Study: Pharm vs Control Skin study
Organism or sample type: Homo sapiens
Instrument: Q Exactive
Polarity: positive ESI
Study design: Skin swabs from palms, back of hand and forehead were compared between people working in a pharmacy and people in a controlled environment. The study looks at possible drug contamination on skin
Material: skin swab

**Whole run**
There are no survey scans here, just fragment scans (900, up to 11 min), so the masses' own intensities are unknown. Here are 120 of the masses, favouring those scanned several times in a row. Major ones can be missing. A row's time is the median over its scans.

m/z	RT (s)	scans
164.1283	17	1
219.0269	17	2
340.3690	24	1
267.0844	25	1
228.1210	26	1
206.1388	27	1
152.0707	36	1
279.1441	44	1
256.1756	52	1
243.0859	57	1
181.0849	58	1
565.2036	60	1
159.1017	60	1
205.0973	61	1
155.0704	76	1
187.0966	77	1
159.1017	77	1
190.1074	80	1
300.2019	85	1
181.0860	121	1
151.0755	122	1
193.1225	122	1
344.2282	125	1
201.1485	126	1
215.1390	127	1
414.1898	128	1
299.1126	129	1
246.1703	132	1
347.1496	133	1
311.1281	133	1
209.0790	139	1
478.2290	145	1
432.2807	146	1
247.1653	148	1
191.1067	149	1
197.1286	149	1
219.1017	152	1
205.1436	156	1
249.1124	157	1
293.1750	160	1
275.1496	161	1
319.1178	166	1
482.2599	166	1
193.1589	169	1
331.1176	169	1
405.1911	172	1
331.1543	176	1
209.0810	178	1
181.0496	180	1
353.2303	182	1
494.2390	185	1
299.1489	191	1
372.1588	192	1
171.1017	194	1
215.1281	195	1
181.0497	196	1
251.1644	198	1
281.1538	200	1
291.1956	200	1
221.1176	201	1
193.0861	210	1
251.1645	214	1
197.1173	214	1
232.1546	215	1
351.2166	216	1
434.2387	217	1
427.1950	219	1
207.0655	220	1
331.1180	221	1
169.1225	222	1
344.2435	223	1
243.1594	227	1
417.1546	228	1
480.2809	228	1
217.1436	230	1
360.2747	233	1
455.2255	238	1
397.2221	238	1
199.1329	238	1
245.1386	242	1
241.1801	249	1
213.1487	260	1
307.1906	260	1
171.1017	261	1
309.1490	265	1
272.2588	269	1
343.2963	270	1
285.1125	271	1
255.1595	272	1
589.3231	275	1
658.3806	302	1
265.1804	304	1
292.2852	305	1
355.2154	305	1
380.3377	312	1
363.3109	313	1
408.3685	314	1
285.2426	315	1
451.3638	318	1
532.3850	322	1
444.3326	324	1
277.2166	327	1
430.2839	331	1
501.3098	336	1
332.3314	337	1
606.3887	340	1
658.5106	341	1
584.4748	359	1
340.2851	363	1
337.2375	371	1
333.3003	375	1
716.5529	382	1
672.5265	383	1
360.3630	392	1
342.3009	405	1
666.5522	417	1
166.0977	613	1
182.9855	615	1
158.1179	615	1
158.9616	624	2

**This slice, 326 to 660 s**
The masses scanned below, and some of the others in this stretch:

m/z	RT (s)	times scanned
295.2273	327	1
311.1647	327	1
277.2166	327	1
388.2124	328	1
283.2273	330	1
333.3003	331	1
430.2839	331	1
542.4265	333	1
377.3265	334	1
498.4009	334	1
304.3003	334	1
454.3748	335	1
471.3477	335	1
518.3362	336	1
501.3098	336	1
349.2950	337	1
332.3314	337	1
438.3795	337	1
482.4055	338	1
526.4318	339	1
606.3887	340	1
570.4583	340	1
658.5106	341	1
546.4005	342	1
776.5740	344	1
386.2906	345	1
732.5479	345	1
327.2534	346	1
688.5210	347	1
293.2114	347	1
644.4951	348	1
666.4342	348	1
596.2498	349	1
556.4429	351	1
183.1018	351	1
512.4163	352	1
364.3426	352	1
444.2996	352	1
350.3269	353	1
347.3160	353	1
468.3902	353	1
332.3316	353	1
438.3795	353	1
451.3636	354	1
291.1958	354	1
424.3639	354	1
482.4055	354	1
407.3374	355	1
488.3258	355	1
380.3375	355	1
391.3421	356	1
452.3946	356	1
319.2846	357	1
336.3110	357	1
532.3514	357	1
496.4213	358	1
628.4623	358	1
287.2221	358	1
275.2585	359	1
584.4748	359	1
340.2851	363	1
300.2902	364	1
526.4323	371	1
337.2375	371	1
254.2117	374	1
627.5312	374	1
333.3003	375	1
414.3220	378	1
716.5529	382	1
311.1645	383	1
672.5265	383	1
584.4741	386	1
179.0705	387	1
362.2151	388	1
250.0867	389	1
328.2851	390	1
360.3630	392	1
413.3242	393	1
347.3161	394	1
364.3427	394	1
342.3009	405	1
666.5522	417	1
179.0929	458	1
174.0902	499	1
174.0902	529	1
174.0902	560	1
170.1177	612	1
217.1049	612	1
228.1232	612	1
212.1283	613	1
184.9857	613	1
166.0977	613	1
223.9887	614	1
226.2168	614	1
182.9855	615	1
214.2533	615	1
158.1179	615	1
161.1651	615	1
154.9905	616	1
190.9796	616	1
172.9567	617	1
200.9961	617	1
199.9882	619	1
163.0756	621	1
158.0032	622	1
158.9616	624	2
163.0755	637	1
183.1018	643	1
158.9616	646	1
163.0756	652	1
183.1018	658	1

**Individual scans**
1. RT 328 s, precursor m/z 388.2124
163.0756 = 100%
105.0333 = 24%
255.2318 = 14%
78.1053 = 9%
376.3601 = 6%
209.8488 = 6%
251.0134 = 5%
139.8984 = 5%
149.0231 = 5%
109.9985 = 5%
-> Ion formula C22H30NO5+; adduct and structure open.
Peaks: m/z 163.0756 C10H11O2+; m/z 149.0231 C8H5O3+; m/z 105.0333 C7H5O+

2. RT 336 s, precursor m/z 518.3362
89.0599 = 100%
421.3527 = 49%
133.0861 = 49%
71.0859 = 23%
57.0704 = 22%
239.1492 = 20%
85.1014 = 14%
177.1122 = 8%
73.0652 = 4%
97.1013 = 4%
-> [M+NH4]+ of C23H48O9S; a weak lead is CCCCCCCCCCCCCOCCOCCOCCOCCOCCOS(=O)(=O)O or something close to it. Class: Organic sulfuric acids and derivatives.
Peaks: m/z 421.3527 C23H49O6+; m/z 239.1492 C10H23O6+; m/z 177.1122 C8H17O4+; m/z 133.0861 C6H13O3+; m/z 97.1013 C7H13+; m/z 89.0599 C4H9O2+; m/z 85.1014 C6H13+; m/z 73.0652 C4H9O+; m/z 71.0859 C5H11+; m/z 57.0704 C4H9+

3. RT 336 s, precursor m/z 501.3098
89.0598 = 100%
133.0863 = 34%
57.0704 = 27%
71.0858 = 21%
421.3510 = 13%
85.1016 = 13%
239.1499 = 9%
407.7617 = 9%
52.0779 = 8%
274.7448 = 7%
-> Comes out with scan 2, and together they fit one molecule, C23H48O9S, as [M+NH4]+ there and [M+H]+ here. That would make the ion C23H49O9S+.
Peaks: m/z 239.1499 C10H23O6+; m/z 133.0863 C6H13O3+; m/z 89.0598 C4H9O2+; m/z 85.1016 C6H13+; m/z 71.0858 C5H11+; m/z 57.0704 C4H9+

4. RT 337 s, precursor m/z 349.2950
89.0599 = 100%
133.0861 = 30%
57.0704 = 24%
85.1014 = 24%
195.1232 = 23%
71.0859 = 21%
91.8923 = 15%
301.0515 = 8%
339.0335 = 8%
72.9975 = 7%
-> [M+H]+ of C19H40O5; a weak lead is 2-[2-[2-(2-undecoxyethoxy)ethoxy]ethoxy]ethanol, CCCCCCCCCCCOCCOCCOCCOCCO or something close to it. Class: Organooxygen compounds.
Peaks: m/z 195.1232 C8H19O5+; m/z 85.1014 C6H13+; m/z 71.0859 C5H11+; m/z 57.0704 C4H9+

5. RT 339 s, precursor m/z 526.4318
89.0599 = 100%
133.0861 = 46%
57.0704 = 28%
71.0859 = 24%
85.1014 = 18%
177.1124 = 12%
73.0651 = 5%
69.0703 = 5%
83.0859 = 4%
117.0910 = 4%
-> [M+NH4]+ of C27H56O8; a weak lead is CCCCCCCCCCCCCOCCOCCOCCOCCOCCOCCOCCO or something close to it. Class: Organooxygen compounds.
Peaks: m/z 85.1014 C6H13+; m/z 83.0859 C6H11+; m/z 73.0651 C4H9O+; m/z 71.0859 C5H11+; m/z 69.0703 C5H9+; m/z 57.0704 C4H9+

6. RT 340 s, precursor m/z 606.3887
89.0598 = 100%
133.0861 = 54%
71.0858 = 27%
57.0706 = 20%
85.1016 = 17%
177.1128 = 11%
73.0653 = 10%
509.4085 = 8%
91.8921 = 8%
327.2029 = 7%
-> [M+NH4]+ of C27H56O11S; a weak lead is CCCCCCCCCCCCCOCCOCCOCCOCCOCCOCCOCCOS(=O)(=O)O or something close to it.
Peaks: m/z 177.1128 C8H17O4+; m/z 133.0861 C6H13O3+; m/z 89.0598 C4H9O2+; m/z 85.1016 C6H13+; m/z 73.0653 C4H9O+; m/z 71.0858 C5H11+; m/z 57.0706 C4H9+

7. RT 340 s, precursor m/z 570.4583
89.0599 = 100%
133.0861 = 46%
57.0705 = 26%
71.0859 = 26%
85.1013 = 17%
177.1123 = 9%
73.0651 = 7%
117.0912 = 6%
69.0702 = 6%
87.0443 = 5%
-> [M+NH4]+ of C29H60O9; a weak lead is CCCCCCCCCCCCCOCCOCCOCCOCCOCCOCCOCCOCCO or something close to it.
Peaks: m/z 177.1123 C8H17O4+; m/z 133.0861 C6H13O3+; m/z 117.0912 C6H13O2+; m/z 89.0599 C4H9O2+; m/z 87.0443 C4H7O2+; m/z 85.1013 C6H13+; m/z 73.0651 C4H9O+; m/z 71.0859 C5H11+; m/z 69.0702 C5H9+; m/z 57.0705 C4H9+
Possible structures for C29H60O9 [M+NH4]+ (probability): CCCCCCCCCCCCCOCCOCCOCCOCCOCCOCCOCCOCCO 0.41; CC(C)CCCCCCCCCCOCCOCCOCCOCCOCCOCCOCCOCCO 0.10; not listed 0.49

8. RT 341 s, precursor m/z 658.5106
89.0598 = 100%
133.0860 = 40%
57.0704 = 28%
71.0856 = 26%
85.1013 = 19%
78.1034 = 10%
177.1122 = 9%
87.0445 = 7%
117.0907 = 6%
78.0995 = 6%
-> [M+NH4]+ of C33H68O11; a weak lead is C13-Alcohol-10-ethoxylate, CCCCCCCCCCCCCOCCOCCOCCOCCOCCOCCOCCOCCOCCOCCO or something close to it. Class: Organooxygen compounds.
Peaks: m/z 177.1122 C8H17O4+; m/z 133.0860 C6H13O3+; m/z 117.0907 C6H13O2+; m/z 89.0598 C4H9O2+; m/z 87.0445 C4H7O2+; m/z 85.1013 C6H13+; m/z 71.0856 C5H11+; m/z 57.0704 C4H9+
Possible structures for C33H68O11 [M+NH4]+ (probability): C13-Alcohol-10-ethoxylate, CCCCCCCCCCCCCOCCOCCOCCOCCOCCOCCOCCOCCOCCOCCO 0.38; CC(C)CCCCCCCCCCOCCOCCOCCOCCOCCOCCOCCOCCOCCOCCO 0.04; not listed 0.58

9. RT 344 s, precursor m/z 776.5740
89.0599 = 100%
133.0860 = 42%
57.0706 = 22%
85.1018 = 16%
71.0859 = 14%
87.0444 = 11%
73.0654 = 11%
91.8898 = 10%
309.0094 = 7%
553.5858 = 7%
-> C38H82NO14+; most likely C38H78O14 as [M+NH4]+. No structure assigned. Class: Organooxygen compounds.
Peaks: m/z 133.0860 C6H13O3+; m/z 89.0599 C4H9O2+; m/z 87.0444 C4H7O2+; m/z 85.1018 C6H13+; m/z 73.0654 C4H9O+; m/z 71.0859 C5H11+; m/z 57.0706 C4H9+
Possible structures for C38H78O14 [M+NH4]+ (probability): CCCCCCCCCCCCOCCOCCOCCOCCOCCOCCOCCOCCOCCOCCOCCOCCOCCO 0.47; not listed 0.53

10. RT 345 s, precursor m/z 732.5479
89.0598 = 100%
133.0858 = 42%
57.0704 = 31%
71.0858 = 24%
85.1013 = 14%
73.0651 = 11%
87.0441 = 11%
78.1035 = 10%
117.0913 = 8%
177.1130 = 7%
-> [M+NH4]+ of C36H74O13; a weak lead is CCCCCCCCCCCCOCCOCCOCCOCCOCCOCCOCCOCCOCCOCCOCCOCCO or something close to it. Class: Organooxygen compounds.
Peaks: m/z 177.1130 C8H17O4+; m/z 133.0858 C6H13O3+; m/z 117.0913 C6H13O2+; m/z 89.0598 C4H9O2+; m/z 87.0441 C4H7O2+; m/z 85.1013 C6H13+; m/z 73.0651 C4H9O+; m/z 71.0858 C5H11+; m/z 57.0704 C4H9+

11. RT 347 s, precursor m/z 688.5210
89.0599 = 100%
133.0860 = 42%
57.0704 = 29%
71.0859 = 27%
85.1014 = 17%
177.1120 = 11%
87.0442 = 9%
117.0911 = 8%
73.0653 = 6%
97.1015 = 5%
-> [M+NH4]+ of C34H70O12; a weak lead is CCCCCCCCCCCCOCCOCCOCCOCCOCCOCCOCCOCCOCCOCCOCCO or something close to it. Class: Organooxygen compounds.
Peaks: m/z 177.1120 C8H17O4+; m/z 133.0860 C6H13O3+; m/z 117.0911 C6H13O2+; m/z 97.1015 C7H13+; m/z 89.0599 C4H9O2+; m/z 87.0442 C4H7O2+; m/z 85.1014 C6H13+; m/z 73.0653 C4H9O+; m/z 71.0859 C5H11+; m/z 57.0704 C4H9+

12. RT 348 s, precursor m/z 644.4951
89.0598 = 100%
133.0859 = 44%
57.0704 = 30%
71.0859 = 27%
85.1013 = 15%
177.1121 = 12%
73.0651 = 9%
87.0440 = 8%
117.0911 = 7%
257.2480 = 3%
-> [M+NH4]+ of C32H66O11; a weak lead is CCCCCCCCCCCCOCCOCCOCCOCCOCCOCCOCCOCCOCCOCCO or something close to it. Class: Organooxygen compounds.
Peaks: m/z 177.1121 C8H17O4+; m/z 133.0859 C6H13O3+; m/z 117.0911 C6H13O2+; m/z 89.0598 C4H9O2+; m/z 87.0440 C4H7O2+; m/z 85.1013 C6H13+; m/z 73.0651 C4H9O+; m/z 71.0859 C5H11+; m/z 57.0704 C4H9+

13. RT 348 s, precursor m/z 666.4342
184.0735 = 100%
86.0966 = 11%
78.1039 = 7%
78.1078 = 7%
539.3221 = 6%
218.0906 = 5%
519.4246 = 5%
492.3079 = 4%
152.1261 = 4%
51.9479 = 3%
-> Tentative composition C33H65NO10P+. Class: Glycerophospholipids.
Peaks: m/z 492.3079 C24H47NO7P+; m/z 184.0735 C5H15NO4P+; m/z 86.0966 C5H12N+

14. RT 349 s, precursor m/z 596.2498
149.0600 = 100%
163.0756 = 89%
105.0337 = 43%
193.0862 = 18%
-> C32H38NO10+; most likely C32H34O10 as [M+NH4]+. No structure assigned.
Peaks: m/z 193.0862 C11H13O3+; m/z 163.0756 C10H11O2+; m/z 149.0600 C9H9O2+; m/z 105.0337 C7H5O+

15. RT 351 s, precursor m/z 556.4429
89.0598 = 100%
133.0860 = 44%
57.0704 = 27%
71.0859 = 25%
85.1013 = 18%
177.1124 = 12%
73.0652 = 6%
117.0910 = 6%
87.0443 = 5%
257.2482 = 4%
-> Likely Octaethylene glycol monododecyl ether, CCCCCCCCCCCCOCCOCCOCCOCCOCCOCCOCCOCCO or a close isomer (C28H58O9, [M+NH4]+). Class: Organooxygen compounds.
Peaks: m/z 177.1124 C8H17O4+; m/z 133.0860 C6H13O3+; m/z 117.0910 C6H13O2+; m/z 89.0598 C4H9O2+; m/z 87.0443 C4H7O2+; m/z 85.1013 C6H13+; m/z 73.0652 C4H9O+; m/z 71.0859 C5H11+; m/z 57.0704 C4H9+

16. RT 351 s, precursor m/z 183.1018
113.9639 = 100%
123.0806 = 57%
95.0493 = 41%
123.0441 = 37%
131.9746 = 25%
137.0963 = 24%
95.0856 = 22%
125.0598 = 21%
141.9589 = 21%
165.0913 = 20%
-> C10H15O3+; most likely C10H14O3 as [M+H]+. No structure assigned.
Peaks: m/z 165.0913 C10H13O2+; m/z 137.0963 C9H13O+; m/z 125.0598 C7H9O2+; m/z 123.0806 C8H11O+; m/z 123.0441 C7H7O2+; m/z 95.0856 C7H11+; m/z 95.0493 C6H7O+

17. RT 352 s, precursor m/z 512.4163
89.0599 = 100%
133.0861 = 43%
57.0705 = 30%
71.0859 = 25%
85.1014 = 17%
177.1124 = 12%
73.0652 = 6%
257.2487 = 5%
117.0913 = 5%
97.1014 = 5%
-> [M+NH4]+ of C26H54O8; a weak lead is Dodecylheptaglycol, CCCCCCCCCCCCOCCOCCOCCOCCOCCOCCOCCO or something close to it. Class: Organooxygen compounds.
Peaks: m/z 257.2487 C16H33O2+; m/z 177.1124 C8H17O4+; m/z 133.0861 C6H13O3+; m/z 117.0913 C6H13O2+; m/z 97.1014 C7H13+; m/z 89.0599 C4H9O2+; m/z 85.1014 C6H13+; m/z 73.0652 C4H9O+; m/z 71.0859 C5H11+; m/z 57.0705 C4H9+

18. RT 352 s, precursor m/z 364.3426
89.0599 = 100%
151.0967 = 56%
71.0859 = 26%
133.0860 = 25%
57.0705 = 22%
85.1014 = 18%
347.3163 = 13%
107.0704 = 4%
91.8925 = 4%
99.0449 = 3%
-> [M+NH4]+ of C20H42O4; a weak lead is 2-[2-(2-tetradecoxyethoxy)ethoxy]ethanol, CCCCCCCCCCCCCCOCCOCCOCCO or something close to it. Class: Organooxygen compounds.
Peaks: m/z 347.3163 C20H43O4+; m/z 151.0967 C6H15O4+; m/z 107.0704 C4H11O3+; m/z 85.1014 C6H13+; m/z 71.0859 C5H11+; m/z 57.0705 C4H9+
Possible structures for C20H42O4 [M+NH4]+ (probability): 2-[2-(2-tetradecoxyethoxy)ethoxy]ethanol, CCCCCCCCCCCCCCOCCOCCOCCO 0.40; not listed 0.60

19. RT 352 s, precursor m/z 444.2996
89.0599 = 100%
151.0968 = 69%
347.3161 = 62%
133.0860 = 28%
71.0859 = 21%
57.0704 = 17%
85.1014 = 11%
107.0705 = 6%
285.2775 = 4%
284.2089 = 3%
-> Likely 2-[2-(2-tetradecoxyethoxy)ethoxy]ethyl hydrogen sulfate, CCCCCCCCCCCCCCOCCOCCOCCOS(=O)(=O)O or a close isomer (C20H42O7S, [M+NH4]+). Class: Organic sulfuric acids and derivatives.
Peaks: m/z 347.3161 C20H43O4+; m/z 151.0968 C6H15O4+; m/z 133.0860 C6H13O3+; m/z 107.0705 C4H11O3+; m/z 89.0599 C4H9O2+; m/z 85.1014 C6H13+; m/z 71.0859 C5H11+; m/z 57.0704 C4H9+

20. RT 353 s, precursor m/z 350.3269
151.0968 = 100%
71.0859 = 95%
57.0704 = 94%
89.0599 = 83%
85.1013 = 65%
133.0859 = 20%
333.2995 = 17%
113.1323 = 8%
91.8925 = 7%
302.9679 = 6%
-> [M+NH4]+ of C19H40O4; a weak lead is 2-[2-(2-tridecoxyethoxy)ethoxy]ethanol, CCCCCCCCCCCCCOCCOCCOCCO or something close to it. Class: Organooxygen compounds.
Peaks: m/z 333.2995 C19H41O4+; m/z 151.0968 C6H15O4+; m/z 113.1323 C8H17+; m/z 85.1013 C6H13+; m/z 71.0859 C5H11+; m/z 57.0704 C4H9+

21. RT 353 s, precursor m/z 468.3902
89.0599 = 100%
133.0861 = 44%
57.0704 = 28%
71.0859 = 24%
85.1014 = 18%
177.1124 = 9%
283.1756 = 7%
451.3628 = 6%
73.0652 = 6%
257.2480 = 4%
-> [M+NH4]+ of C24H50O7; a weak lead is Hexaethylene glycol monododecyl ether, CCCCCCCCCCCCOCCOCCOCCOCCOCCOCCO or something close to it.
Peaks: m/z 451.3628 C24H51O7+; m/z 283.1756 C12H27O7+; m/z 257.2480 C16H33O2+; m/z 85.1014 C6H13+; m/z 73.0652 C4H9O+; m/z 71.0859 C5H11+; m/z 57.0704 C4H9+

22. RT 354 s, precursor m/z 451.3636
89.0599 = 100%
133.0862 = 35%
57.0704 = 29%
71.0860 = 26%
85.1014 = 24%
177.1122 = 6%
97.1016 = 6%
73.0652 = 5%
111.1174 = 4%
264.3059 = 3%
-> Elutes with scan 21, and the two masses fit one molecule, C24H50O7, as [M+NH4]+ there and [M+H]+ here. [M+H]+ of C24H50O7; a weak lead is Hexaethylene glycol monododecyl ether, CCCCCCCCCCCCOCCOCCOCCOCCOCCOCCO or something close to it. Class: Organooxygen compounds.
Peaks: m/z 97.1016 C7H13+; m/z 85.1014 C6H13+; m/z 73.0652 C4H9O+; m/z 71.0860 C5H11+; m/z 57.0704 C4H9+

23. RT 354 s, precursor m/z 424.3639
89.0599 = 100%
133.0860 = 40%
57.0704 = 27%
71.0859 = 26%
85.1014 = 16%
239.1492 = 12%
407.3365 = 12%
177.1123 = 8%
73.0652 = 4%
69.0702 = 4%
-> [M+NH4]+ of C22H46O6; a weak lead is Laureth-5, CCCCCCCCCCCCOCCOCCOCCOCCOCCO or something close to it. Class: Organooxygen compounds.
Peaks: m/z 407.3365 C22H47O6+; m/z 239.1492 C10H23O6+; m/z 85.1014 C6H13+; m/z 73.0652 C4H9O+; m/z 71.0859 C5H11+; m/z 57.0704 C4H9+

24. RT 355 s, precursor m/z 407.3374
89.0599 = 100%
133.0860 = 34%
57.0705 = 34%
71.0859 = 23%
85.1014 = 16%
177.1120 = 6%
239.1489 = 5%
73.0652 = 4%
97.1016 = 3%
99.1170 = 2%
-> Appears at about the same time as scan 23, and together they fit one molecule, C22H46O6, as [M+NH4]+ there and [M+H]+ here. C22H46O6, seen as [M+H]+. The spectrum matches Laureth-5, CCCCCCCCCCCCOCCOCCOCCOCCOCCO (MSI level 2). Chain isomers are possible.
Peaks: m/z 239.1489 C10H23O6+; m/z 99.1170 C7H15+; m/z 97.1016 C7H13+; m/z 85.1014 C6H13+; m/z 73.0652 C4H9O+; m/z 71.0859 C5H11+; m/z 57.0705 C4H9+

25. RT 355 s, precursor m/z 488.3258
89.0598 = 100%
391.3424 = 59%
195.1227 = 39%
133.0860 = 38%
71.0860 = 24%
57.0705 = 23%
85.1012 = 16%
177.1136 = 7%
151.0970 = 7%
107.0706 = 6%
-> Likely CCCCCCCCCCCCCCOCCOCCOCCOCCOS(=O)(=O)O or a close isomer (C22H46O8S, [M+NH4]+). Class: Organic sulfuric acids and derivatives.
Peaks: m/z 391.3424 C22H47O5+; m/z 195.1227 C8H19O5+; m/z 151.0970 C6H15O4+; m/z 133.0860 C6H13O3+; m/z 107.0706 C4H11O3+; m/z 89.0598 C4H9O2+; m/z 85.1012 C6H13+; m/z 71.0860 C5H11+; m/z 57.0705 C4H9+

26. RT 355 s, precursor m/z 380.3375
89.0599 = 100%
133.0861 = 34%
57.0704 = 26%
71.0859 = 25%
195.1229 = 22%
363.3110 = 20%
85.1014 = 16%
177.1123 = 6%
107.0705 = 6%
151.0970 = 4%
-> Likely 3,6,9,12-Tetraoxatetracosan-1-ol, CCCCCCCCCCCCOCCOCCOCCOCCO or a close isomer (C20H42O5, [M+NH4]+). Class: Organooxygen compounds.
Peaks: m/z 363.3110 C20H43O5+; m/z 195.1229 C8H19O5+; m/z 107.0705 C4H11O3+; m/z 85.1014 C6H13+; m/z 71.0859 C5H11+; m/z 57.0704 C4H9+

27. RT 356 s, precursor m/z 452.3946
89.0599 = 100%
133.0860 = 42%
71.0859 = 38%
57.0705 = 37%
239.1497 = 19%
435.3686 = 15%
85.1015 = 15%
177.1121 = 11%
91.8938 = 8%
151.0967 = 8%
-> [M+NH4]+ of C24H50O6; a weak lead is CCCCCCCCCCCCCCOCCOCCOCCOCCOCCO or something close to it. Class: Organooxygen compounds.
Peaks: m/z 435.3686 C24H51O6+; m/z 239.1497 C10H23O6+; m/z 151.0967 C6H15O4+; m/z 85.1015 C6H13+; m/z 71.0859 C5H11+; m/z 57.0705 C4H9+

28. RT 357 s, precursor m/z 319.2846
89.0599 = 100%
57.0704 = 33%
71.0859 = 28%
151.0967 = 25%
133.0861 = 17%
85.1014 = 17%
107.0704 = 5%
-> Level 2: Triethylene Glycol Monododecyl Ether | C18H38O4 | [M+H]+ | CCCCCCCCCCCCOCCOCCOCCO The spectrum does not place double bonds or branches.
Peaks: m/z 151.0967 C6H15O4+; m/z 107.0704 C4H11O3+; m/z 85.1014 C6H13+; m/z 71.0859 C5H11+; m/z 57.0704 C4H9+

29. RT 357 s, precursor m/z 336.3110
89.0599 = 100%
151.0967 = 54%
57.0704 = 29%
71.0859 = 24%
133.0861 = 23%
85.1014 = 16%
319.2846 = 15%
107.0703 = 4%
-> Comes out with scan 28, and the two masses fit one molecule, C18H38O4, as [M+H]+ there and [M+NH4]+ here. Likely Triethylene Glycol Monododecyl Ether, CCCCCCCCCCCCOCCOCCOCCO or a close isomer (C18H38O4, [M+NH4]+). Class: Organooxygen compounds.
Peaks: m/z 319.2846 C18H39O4+; m/z 151.0967 C6H15O4+; m/z 107.0703 C4H11O3+; m/z 85.1014 C6H13+; m/z 71.0859 C5H11+; m/z 57.0704 C4H9+

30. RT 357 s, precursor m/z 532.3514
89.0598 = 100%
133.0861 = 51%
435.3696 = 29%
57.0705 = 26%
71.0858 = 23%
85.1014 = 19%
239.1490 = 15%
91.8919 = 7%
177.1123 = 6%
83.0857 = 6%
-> [M+NH4]+ of C24H50O9S; a weak lead is CCCCCCCCCCCCCCOCCOCCOCCOCCOCCOS(=O)(=O)O or something close to it. Class: Organic sulfuric acids and derivatives.
Peaks: m/z 435.3696 C24H51O6+; m/z 239.1490 C10H23O6+; m/z 177.1123 C8H17O4+; m/z 133.0861 C6H13O3+; m/z 89.0598 C4H9O2+; m/z 85.1014 C6H13+; m/z 83.0857 C6H11+; m/z 71.0858 C5H11+; m/z 57.0705 C4H9+

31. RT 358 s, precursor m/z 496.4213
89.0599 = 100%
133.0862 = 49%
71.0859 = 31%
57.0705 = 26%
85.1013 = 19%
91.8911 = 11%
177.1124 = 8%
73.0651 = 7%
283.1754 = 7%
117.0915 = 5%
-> [M+NH4]+ of C26H54O7; a weak lead is 3,6,9,12,15,18-Hexaoxadotriacontan-1-ol, CCCCCCCCCCCCCCOCCOCCOCCOCCOCCOCCO or something close to it. Class: Organooxygen compounds.
Peaks: m/z 283.1754 C12H27O7+; m/z 117.0915 C6H13O2+; m/z 85.1013 C6H13+; m/z 73.0651 C4H9O+; m/z 71.0859 C5H11+; m/z 57.0705 C4H9+

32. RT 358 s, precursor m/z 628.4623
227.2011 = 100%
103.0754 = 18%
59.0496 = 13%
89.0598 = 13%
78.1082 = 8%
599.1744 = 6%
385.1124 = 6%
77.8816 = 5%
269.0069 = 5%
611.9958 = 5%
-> Tentative composition C31H66NO11+. This scan alone may not settle the call.
Peaks: m/z 227.2011 C14H27O2+; m/z 103.0754 C5H11O2+; m/z 89.0598 C4H9O2+; m/z 59.0496 C3H7O+

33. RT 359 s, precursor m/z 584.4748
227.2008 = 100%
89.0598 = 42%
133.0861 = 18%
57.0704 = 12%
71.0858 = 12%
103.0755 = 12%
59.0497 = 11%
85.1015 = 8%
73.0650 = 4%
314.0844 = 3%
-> [M+NH4]+ of C30H62O9; a weak lead is CCCCCCCCCCCCCCOCCOCCOCCOCCOCCOCCOCCOCCO or something close to it.
Peaks: m/z 227.2008 C14H27O2+; m/z 133.0861 C6H13O3+; m/z 103.0755 C5H11O2+; m/z 89.0598 C4H9O2+; m/z 85.1015 C6H13+; m/z 71.0858 C5H11+; m/z 59.0497 C3H7O+; m/z 57.0704 C4H9+
Possible structures for C30H62O9 [M+NH4]+ (probability): CCCCCCCCCCCCCCOCCOCCOCCOCCOCCOCCOCCOCCO 0.10; not listed 0.90

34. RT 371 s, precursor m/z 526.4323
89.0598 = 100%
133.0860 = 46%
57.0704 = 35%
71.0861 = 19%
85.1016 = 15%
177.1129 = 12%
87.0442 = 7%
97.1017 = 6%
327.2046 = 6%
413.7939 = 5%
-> [M+NH4]+ of C27H56O8; a weak lead is CCCCCCCCCCCCCOCCOCCOCCOCCOCCOCCOCCO or something close to it. Class: Organooxygen compounds.
Peaks: m/z 97.1017 C7H13+; m/z 87.0442 C4H7O2+; m/z 85.1016 C6H13+; m/z 71.0861 C5H11+; m/z 57.0704 C4H9+

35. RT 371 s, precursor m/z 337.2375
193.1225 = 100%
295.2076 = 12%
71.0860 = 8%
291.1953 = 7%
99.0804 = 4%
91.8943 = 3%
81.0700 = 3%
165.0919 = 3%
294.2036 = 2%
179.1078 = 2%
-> C20H33O4+; most likely C20H32O4 as [M+H]+. No structure assigned.
Peaks: m/z 291.1953 C18H27O3+; m/z 193.1225 C12H17O2+; m/z 99.0804 C6H11O+; m/z 71.0860 C5H11+

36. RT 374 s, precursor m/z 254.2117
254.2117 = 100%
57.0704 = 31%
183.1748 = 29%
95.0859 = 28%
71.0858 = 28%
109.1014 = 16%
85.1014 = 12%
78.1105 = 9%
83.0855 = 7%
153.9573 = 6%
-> Ion formula C15H28NO2+; adduct and structure open.
Peaks: m/z 254.2117 C15H28NO2+ precursor; m/z 183.1748 C12H23O+; m/z 109.1014 C8H13+; m/z 95.0859 C7H11+; m/z 85.1014 C6H13+; m/z 83.0855 C6H11+; m/z 71.0858 C5H11+; m/z 57.0704 C4H9+

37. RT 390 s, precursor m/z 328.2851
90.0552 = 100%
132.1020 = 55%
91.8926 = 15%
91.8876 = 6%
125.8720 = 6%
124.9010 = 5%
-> Ion formula C19H38NO3+; adduct and structure open.
Peaks: m/z 132.1020 C6H14NO2+; m/z 90.0552 C3H8NO2+
Possible structures for C19H37NO3 [M+H]+ (probability): 2-[hexadecanoyl(methyl)amino]acetic acid, CCCCCCCCCCCCCCCC(=O)N(C)CC(=O)O 0.17; Ala-C16:0, CCCCCCCCCCCCCCCC(=O)NC(C)C(=O)O 0.13; not listed 0.70

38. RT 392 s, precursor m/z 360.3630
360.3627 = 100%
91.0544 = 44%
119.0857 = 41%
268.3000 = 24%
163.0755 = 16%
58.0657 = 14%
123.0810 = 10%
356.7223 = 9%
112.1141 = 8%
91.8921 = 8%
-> [M]+ of C25H46N: Cetalkonium, CCCCCCCCCCCCCCCC[N+](C)(C)Cc1ccccc1, or an isomer much like it. Class: Benzene and substituted derivatives.
Peaks: m/z 360.3627 C25H46N+ precursor; m/z 268.3000 C18H38N+; m/z 119.0857 C9H11+; m/z 91.0544 C7H7+; m/z 58.0657 C3H8N+

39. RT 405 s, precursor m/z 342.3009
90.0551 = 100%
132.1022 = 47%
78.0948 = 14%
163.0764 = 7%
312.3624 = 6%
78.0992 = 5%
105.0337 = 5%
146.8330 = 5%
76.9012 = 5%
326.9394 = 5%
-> Ion formula C20H40NO3+; adduct and structure open. Class: Carboxylic acids and derivatives.
Peaks: m/z 132.1022 C6H14NO2+; m/z 105.0337 C7H5O+; m/z 90.0551 C3H8NO2+

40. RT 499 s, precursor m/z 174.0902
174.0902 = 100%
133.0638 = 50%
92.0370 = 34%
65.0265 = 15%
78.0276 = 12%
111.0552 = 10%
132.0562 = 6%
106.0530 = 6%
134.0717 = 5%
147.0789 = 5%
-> Losses from the precursor: HCN to 147.0789. Small ions: 134.0717 C7H8N3+, 132.0562 C7H6N3+.

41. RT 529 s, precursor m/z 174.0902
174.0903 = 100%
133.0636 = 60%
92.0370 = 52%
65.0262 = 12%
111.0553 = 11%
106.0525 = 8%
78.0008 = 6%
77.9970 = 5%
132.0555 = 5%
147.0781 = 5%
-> Small ions: 132.0555 C7H6N3+.

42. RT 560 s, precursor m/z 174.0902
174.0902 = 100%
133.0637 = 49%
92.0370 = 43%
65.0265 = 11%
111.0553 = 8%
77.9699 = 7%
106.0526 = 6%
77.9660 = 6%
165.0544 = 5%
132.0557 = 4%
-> Small ions: 132.0557 C7H6N3+.

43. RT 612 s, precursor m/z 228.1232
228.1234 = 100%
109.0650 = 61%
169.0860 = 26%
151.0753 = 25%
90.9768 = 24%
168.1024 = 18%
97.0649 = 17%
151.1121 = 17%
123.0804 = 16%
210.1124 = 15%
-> Ion formula C11H18NO4+; adduct and structure open.
Peaks: m/z 228.1234 C11H18NO4+ precursor; m/z 210.1124 C11H16NO3+; m/z 169.0860 C9H13O3+; m/z 168.1024 C9H14NO2+; m/z 151.1121 C10H15O+; m/z 151.0753 C9H11O2+; m/z 123.0804 C8H11O+; m/z 109.0650 C7H9O+; m/z 97.0649 C6H9O+

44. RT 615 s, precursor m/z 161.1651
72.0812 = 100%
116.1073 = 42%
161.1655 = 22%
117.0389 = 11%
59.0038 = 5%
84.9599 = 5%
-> C8H21N2O+; most likely C8H20N2O as [M+H]+. No structure assigned. Class: Organonitrogen compounds.
Peaks: m/z 161.1655 C8H21N2O+ precursor; m/z 116.1073 C6H14NO+; m/z 72.0812 C4H10N+
Possible structures for C8H20N2O [M+H]+ (probability): 2-[2-(dimethylamino)ethoxy]-N,N-dimethylethanamine, CN(C)CCOCCN(C)C 0.30; not listed 0.70

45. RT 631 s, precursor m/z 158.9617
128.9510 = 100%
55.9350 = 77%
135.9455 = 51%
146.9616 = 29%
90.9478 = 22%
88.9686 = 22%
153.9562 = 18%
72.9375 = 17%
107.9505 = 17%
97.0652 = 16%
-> Reads as salt cluster ion.

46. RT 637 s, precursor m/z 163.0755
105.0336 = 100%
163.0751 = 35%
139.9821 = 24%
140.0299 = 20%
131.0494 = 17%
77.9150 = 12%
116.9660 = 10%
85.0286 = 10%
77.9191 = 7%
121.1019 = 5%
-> C10H11O2+; most likely C10H10O2 as [M+H]+. No structure assigned.
Peaks: m/z 163.0751 C10H11O2+ precursor; m/z 131.0494 C9H7O+; m/z 105.0336 C7H5O+; m/z 85.0286 C4H5O2+
Possible structures for C10H10O2 [M+H]+ (probability): Benzoylacetone, CC(=O)CC(=O)c1ccccc1 0.61; not listed 0.39

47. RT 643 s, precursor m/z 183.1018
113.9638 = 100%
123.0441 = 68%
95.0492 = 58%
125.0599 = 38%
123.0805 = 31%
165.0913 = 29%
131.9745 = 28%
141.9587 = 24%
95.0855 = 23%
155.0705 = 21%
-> C10H15O3+; most likely C10H14O3 as [M+H]+. No structure assigned.
Peaks: m/z 165.0913 C10H13O2+; m/z 155.0705 C8H11O3+; m/z 125.0599 C7H9O2+; m/z 123.0805 C8H11O+; m/z 123.0441 C7H7O2+; m/z 95.0855 C7H11+; m/z 95.0492 C6H7O+

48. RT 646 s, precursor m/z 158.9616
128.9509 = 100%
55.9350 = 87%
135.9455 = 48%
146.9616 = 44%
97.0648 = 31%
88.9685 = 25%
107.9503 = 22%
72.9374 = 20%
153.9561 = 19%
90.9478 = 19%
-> Reads as salt cluster ion.

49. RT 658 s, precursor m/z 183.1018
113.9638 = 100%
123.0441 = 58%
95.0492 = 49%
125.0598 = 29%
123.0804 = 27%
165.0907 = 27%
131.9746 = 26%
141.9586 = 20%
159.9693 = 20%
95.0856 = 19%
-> C10H15O3+; most likely C10H14O3 as [M+H]+. No structure assigned.
Peaks: m/z 165.0907 C10H13O2+; m/z 125.0598 C7H9O2+; m/z 123.0804 C8H11O+; m/z 123.0441 C7H7O2+; m/z 95.0856 C7H11+; m/z 95.0492 C6H7O+

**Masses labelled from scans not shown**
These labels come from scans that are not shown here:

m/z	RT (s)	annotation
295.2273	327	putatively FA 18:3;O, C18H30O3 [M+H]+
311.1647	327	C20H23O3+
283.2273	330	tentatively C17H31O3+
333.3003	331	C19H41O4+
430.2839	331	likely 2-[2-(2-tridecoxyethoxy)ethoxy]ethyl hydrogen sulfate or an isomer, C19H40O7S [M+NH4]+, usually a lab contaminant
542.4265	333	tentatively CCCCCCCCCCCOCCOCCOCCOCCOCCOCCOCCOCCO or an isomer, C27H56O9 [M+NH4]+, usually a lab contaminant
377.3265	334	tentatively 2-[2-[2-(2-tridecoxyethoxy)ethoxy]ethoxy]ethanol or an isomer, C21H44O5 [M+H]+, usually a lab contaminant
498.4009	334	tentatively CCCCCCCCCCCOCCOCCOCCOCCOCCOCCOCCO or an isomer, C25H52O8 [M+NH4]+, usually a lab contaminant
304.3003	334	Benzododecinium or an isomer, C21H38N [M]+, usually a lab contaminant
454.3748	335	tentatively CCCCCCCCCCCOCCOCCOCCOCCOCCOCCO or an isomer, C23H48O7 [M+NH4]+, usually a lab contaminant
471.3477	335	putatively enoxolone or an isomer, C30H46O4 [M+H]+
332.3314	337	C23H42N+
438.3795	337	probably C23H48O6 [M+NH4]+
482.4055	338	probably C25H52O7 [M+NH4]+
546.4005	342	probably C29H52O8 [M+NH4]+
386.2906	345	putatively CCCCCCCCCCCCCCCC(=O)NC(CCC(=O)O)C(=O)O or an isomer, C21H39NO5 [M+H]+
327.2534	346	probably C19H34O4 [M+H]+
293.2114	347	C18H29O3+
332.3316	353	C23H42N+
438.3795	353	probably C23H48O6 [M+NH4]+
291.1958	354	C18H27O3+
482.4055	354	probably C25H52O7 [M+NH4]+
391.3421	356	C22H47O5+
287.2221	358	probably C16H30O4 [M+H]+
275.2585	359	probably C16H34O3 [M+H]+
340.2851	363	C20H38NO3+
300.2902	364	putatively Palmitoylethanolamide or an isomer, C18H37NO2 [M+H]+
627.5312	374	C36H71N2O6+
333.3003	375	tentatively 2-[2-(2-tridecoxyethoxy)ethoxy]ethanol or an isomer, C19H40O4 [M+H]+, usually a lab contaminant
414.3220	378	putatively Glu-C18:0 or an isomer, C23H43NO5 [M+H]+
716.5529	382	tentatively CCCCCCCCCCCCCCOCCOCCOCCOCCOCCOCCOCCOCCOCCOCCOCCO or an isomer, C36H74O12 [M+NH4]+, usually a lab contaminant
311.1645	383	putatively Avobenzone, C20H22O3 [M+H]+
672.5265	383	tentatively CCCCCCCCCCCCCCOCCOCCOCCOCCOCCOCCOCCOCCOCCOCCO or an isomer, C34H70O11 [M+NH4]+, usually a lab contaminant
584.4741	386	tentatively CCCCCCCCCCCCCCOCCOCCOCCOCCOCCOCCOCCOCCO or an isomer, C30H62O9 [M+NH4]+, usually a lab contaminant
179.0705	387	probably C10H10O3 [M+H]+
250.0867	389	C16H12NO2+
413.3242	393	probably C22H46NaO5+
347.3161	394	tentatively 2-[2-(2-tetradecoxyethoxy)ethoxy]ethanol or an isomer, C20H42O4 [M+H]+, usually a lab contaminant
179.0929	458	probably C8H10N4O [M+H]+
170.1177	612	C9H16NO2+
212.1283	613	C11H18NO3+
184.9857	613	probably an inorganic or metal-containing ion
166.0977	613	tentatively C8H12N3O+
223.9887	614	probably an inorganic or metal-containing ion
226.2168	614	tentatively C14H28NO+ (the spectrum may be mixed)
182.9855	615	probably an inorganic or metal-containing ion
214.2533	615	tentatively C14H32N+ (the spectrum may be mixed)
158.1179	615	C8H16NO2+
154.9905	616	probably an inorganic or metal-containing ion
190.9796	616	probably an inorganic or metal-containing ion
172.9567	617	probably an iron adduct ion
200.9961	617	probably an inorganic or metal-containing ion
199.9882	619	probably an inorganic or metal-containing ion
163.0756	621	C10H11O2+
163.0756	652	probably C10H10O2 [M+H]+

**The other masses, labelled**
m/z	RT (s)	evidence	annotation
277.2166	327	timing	probably [M+H-H2O]+ of the molecule that gives 295.2273 (putatively FA 18:3;O)
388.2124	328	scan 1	C22H30NO5+
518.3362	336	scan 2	tentatively CCCCCCCCCCCCCOCCOCCOCCOCCOCCOS(=O)(=O)O or an isomer, C23H48O9S [M+NH4]+, usually a lab contaminant
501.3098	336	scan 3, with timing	probably [M+H]+ of the molecule that gives 518.3362 (tentatively CCCCCCCCCCCCCOCCOCCOCCOCCOCCOS(=O)(=O)O or an isomer), usually a lab contaminant
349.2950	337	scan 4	tentatively 2-[2-[2-(2-undecoxyethoxy)ethoxy]ethoxy]ethanol or an isomer, C19H40O5 [M+H]+, usually a lab contaminant
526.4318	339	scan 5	tentatively CCCCCCCCCCCCCOCCOCCOCCOCCOCCOCCOCCO or an isomer, C27H56O8 [M+NH4]+, usually a lab contaminant
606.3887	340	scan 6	tentatively CCCCCCCCCCCCCOCCOCCOCCOCCOCCOCCOCCOS(=O)(=O)O or an isomer, C27H56O11S [M+NH4]+, usually a lab contaminant
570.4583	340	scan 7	tentatively CCCCCCCCCCCCCOCCOCCOCCOCCOCCOCCOCCOCCO or an isomer, C29H60O9 [M+NH4]+, usually a lab contaminant
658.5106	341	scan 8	tentatively C13-Alcohol-10-ethoxylate or an isomer, C33H68O11 [M+NH4]+, usually a lab contaminant
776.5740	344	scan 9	probably C38H78O14 [M+NH4]+
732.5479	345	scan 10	tentatively CCCCCCCCCCCCOCCOCCOCCOCCOCCOCCOCCOCCOCCOCCOCCOCCO or an isomer, C36H74O13 [M+NH4]+, usually a lab contaminant
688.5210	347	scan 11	tentatively CCCCCCCCCCCCOCCOCCOCCOCCOCCOCCOCCOCCOCCOCCOCCO or an isomer, C34H70O12 [M+NH4]+, usually a lab contaminant
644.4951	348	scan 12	tentatively CCCCCCCCCCCCOCCOCCOCCOCCOCCOCCOCCOCCOCCOCCO or an isomer, C32H66O11 [M+NH4]+, usually a lab contaminant
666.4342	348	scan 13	tentatively C33H65NO10P+
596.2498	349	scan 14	probably C32H34O10 [M+NH4]+
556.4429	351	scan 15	likely Octaethylene glycol monododecyl ether or an isomer, C28H58O9 [M+NH4]+, usually a lab contaminant
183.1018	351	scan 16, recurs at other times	probably C10H14O3 [M+H]+ (perhaps background, or a peak's tail)
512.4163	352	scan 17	tentatively Dodecylheptaglycol or an isomer, C26H54O8 [M+NH4]+, usually a lab contaminant
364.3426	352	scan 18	tentatively 2-[2-(2-tetradecoxyethoxy)ethoxy]ethanol or an isomer, C20H42O4 [M+NH4]+, usually a lab contaminant
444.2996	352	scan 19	likely 2-[2-(2-tetradecoxyethoxy)ethoxy]ethyl hydrogen sulfate or an isomer, C20H42O7S [M+NH4]+, usually a lab contaminant
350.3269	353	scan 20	tentatively 2-[2-(2-tridecoxyethoxy)ethoxy]ethanol or an isomer, C19H40O4 [M+NH4]+, usually a lab contaminant
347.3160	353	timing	probably [M+H]+ of the molecule that gives 364.3426 (tentatively 2-[2-(2-tetradecoxyethoxy)ethoxy]ethanol or an isomer), usually a lab contaminant
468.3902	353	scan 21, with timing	probably [M+NH4]+ of the molecule that gives 451.3636 (tentatively Hexaethylene glycol monododecyl ether or an isomer), usually a lab contaminant
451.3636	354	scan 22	tentatively Hexaethylene glycol monododecyl ether or an isomer, C24H50O7 [M+H]+, usually a lab contaminant
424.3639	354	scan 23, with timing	probably [M+NH4]+ of the molecule that gives 407.3374 (putatively Laureth-5 or an isomer), usually a lab contaminant
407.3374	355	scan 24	putatively Laureth-5 or an isomer, C22H46O6 [M+H]+, usually a lab contaminant
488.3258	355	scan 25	likely CCCCCCCCCCCCCCOCCOCCOCCOCCOS(=O)(=O)O or an isomer, C22H46O8S [M+NH4]+, usually a lab contaminant
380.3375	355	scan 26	likely 3,6,9,12-Tetraoxatetracosan-1-ol or an isomer, C20H42O5 [M+NH4]+, usually a lab contaminant
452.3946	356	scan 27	tentatively CCCCCCCCCCCCCCOCCOCCOCCOCCOCCO or an isomer, C24H50O6 [M+NH4]+, usually a lab contaminant
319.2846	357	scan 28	putatively Triethylene Glycol Monododecyl Ether or an isomer, C18H38O4 [M+H]+, usually a lab contaminant
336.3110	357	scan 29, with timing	probably [M+NH4]+ of the molecule that gives 319.2846 (putatively Triethylene Glycol Monododecyl Ether or an isomer), usually a lab contaminant
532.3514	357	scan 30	tentatively CCCCCCCCCCCCCCOCCOCCOCCOCCOCCOS(=O)(=O)O or an isomer, C24H50O9S [M+NH4]+, usually a lab contaminant
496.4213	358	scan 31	tentatively 3,6,9,12,15,18-Hexaoxadotriacontan-1-ol or an isomer, C26H54O7 [M+NH4]+, usually a lab contaminant
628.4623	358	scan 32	tentatively C31H66NO11+
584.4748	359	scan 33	tentatively CCCCCCCCCCCCCCOCCOCCOCCOCCOCCOCCOCCOCCO or an isomer, C30H62O9 [M+NH4]+, usually a lab contaminant
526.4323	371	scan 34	tentatively CCCCCCCCCCCCCOCCOCCOCCOCCOCCOCCOCCO or an isomer, C27H56O8 [M+NH4]+, usually a lab contaminant
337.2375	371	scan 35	probably C20H32O4 [M+H]+
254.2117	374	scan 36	C15H28NO2+
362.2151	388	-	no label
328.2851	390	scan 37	C19H38NO3+
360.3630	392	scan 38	Cetalkonium or an isomer, C25H46N [M]+, usually a lab contaminant
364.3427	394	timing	probably [M+NH4]+ of the molecule that gives 347.3161 (tentatively 2-[2-(2-tetradecoxyethoxy)ethoxy]ethanol or an isomer), usually a lab contaminant
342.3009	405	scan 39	C20H40NO3+
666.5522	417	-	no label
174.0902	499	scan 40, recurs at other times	no label (perhaps background, or a peak's tail)
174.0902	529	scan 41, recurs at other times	no label (perhaps background, or a peak's tail)
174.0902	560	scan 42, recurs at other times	no label (perhaps background, or a peak's tail)
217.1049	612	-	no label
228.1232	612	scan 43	C11H18NO4+
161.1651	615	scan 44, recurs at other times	probably C8H20N2O [M+H]+ (perhaps background, or a peak's tail)
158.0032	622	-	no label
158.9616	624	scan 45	probably a salt cluster ion
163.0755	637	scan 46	probably C10H10O2 [M+H]+
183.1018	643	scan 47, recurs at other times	probably C10H14O3 [M+H]+ (perhaps background, or a peak's tail)
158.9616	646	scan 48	probably a salt cluster ion
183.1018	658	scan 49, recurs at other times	probably C10H14O3 [M+H]+ (perhaps background, or a peak's tail)

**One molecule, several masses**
- At 327 s, 2 masses probably come from one molecule, putatively FA 18:3;O (C18H30O3): 295.2273 [M+H]+ and 277.2166 [M+H-H2O]+.
- At 336 s, 2 masses probably come from one molecule, tentatively CCCCCCCCCCCCCOCCOCCOCCOCCOCCOS(=O)(=O)O or an isomer (C23H48O9S), usually a lab contaminant: 518.3362 [M+NH4]+ and 501.3098 [M+H]+.
- At 352 s, 2 masses probably come from one molecule, tentatively 2-[2-(2-tetradecoxyethoxy)ethoxy]ethanol or an isomer (C20H42O4), usually a lab contaminant: 364.3426 [M+NH4]+ and 347.3160 [M+H]+.
- At 354 s, 2 masses probably come from one molecule, tentatively Hexaethylene glycol monododecyl ether or an isomer (C24H50O7), usually a lab contaminant: 451.3636 [M+H]+ and 468.3902 [M+NH4]+.
- At 355 s, 2 masses probably come from one molecule, putatively Laureth-5 or an isomer (C22H46O6), usually a lab contaminant: 407.3374 [M+H]+ and 424.3639 [M+NH4]+.
- At 357 s, 2 masses probably come from one molecule, putatively Triethylene Glycol Monododecyl Ether or an isomer (C18H38O4), usually a lab contaminant: 319.2846 [M+H]+ and 336.3110 [M+NH4]+.
- At 394 s, 2 masses probably come from one molecule, tentatively 2-[2-(2-tetradecoxyethoxy)ethoxy]ethanol or an isomer (C20H42O4), usually a lab contaminant: 347.3161 [M+H]+ and 364.3427 [M+NH4]+.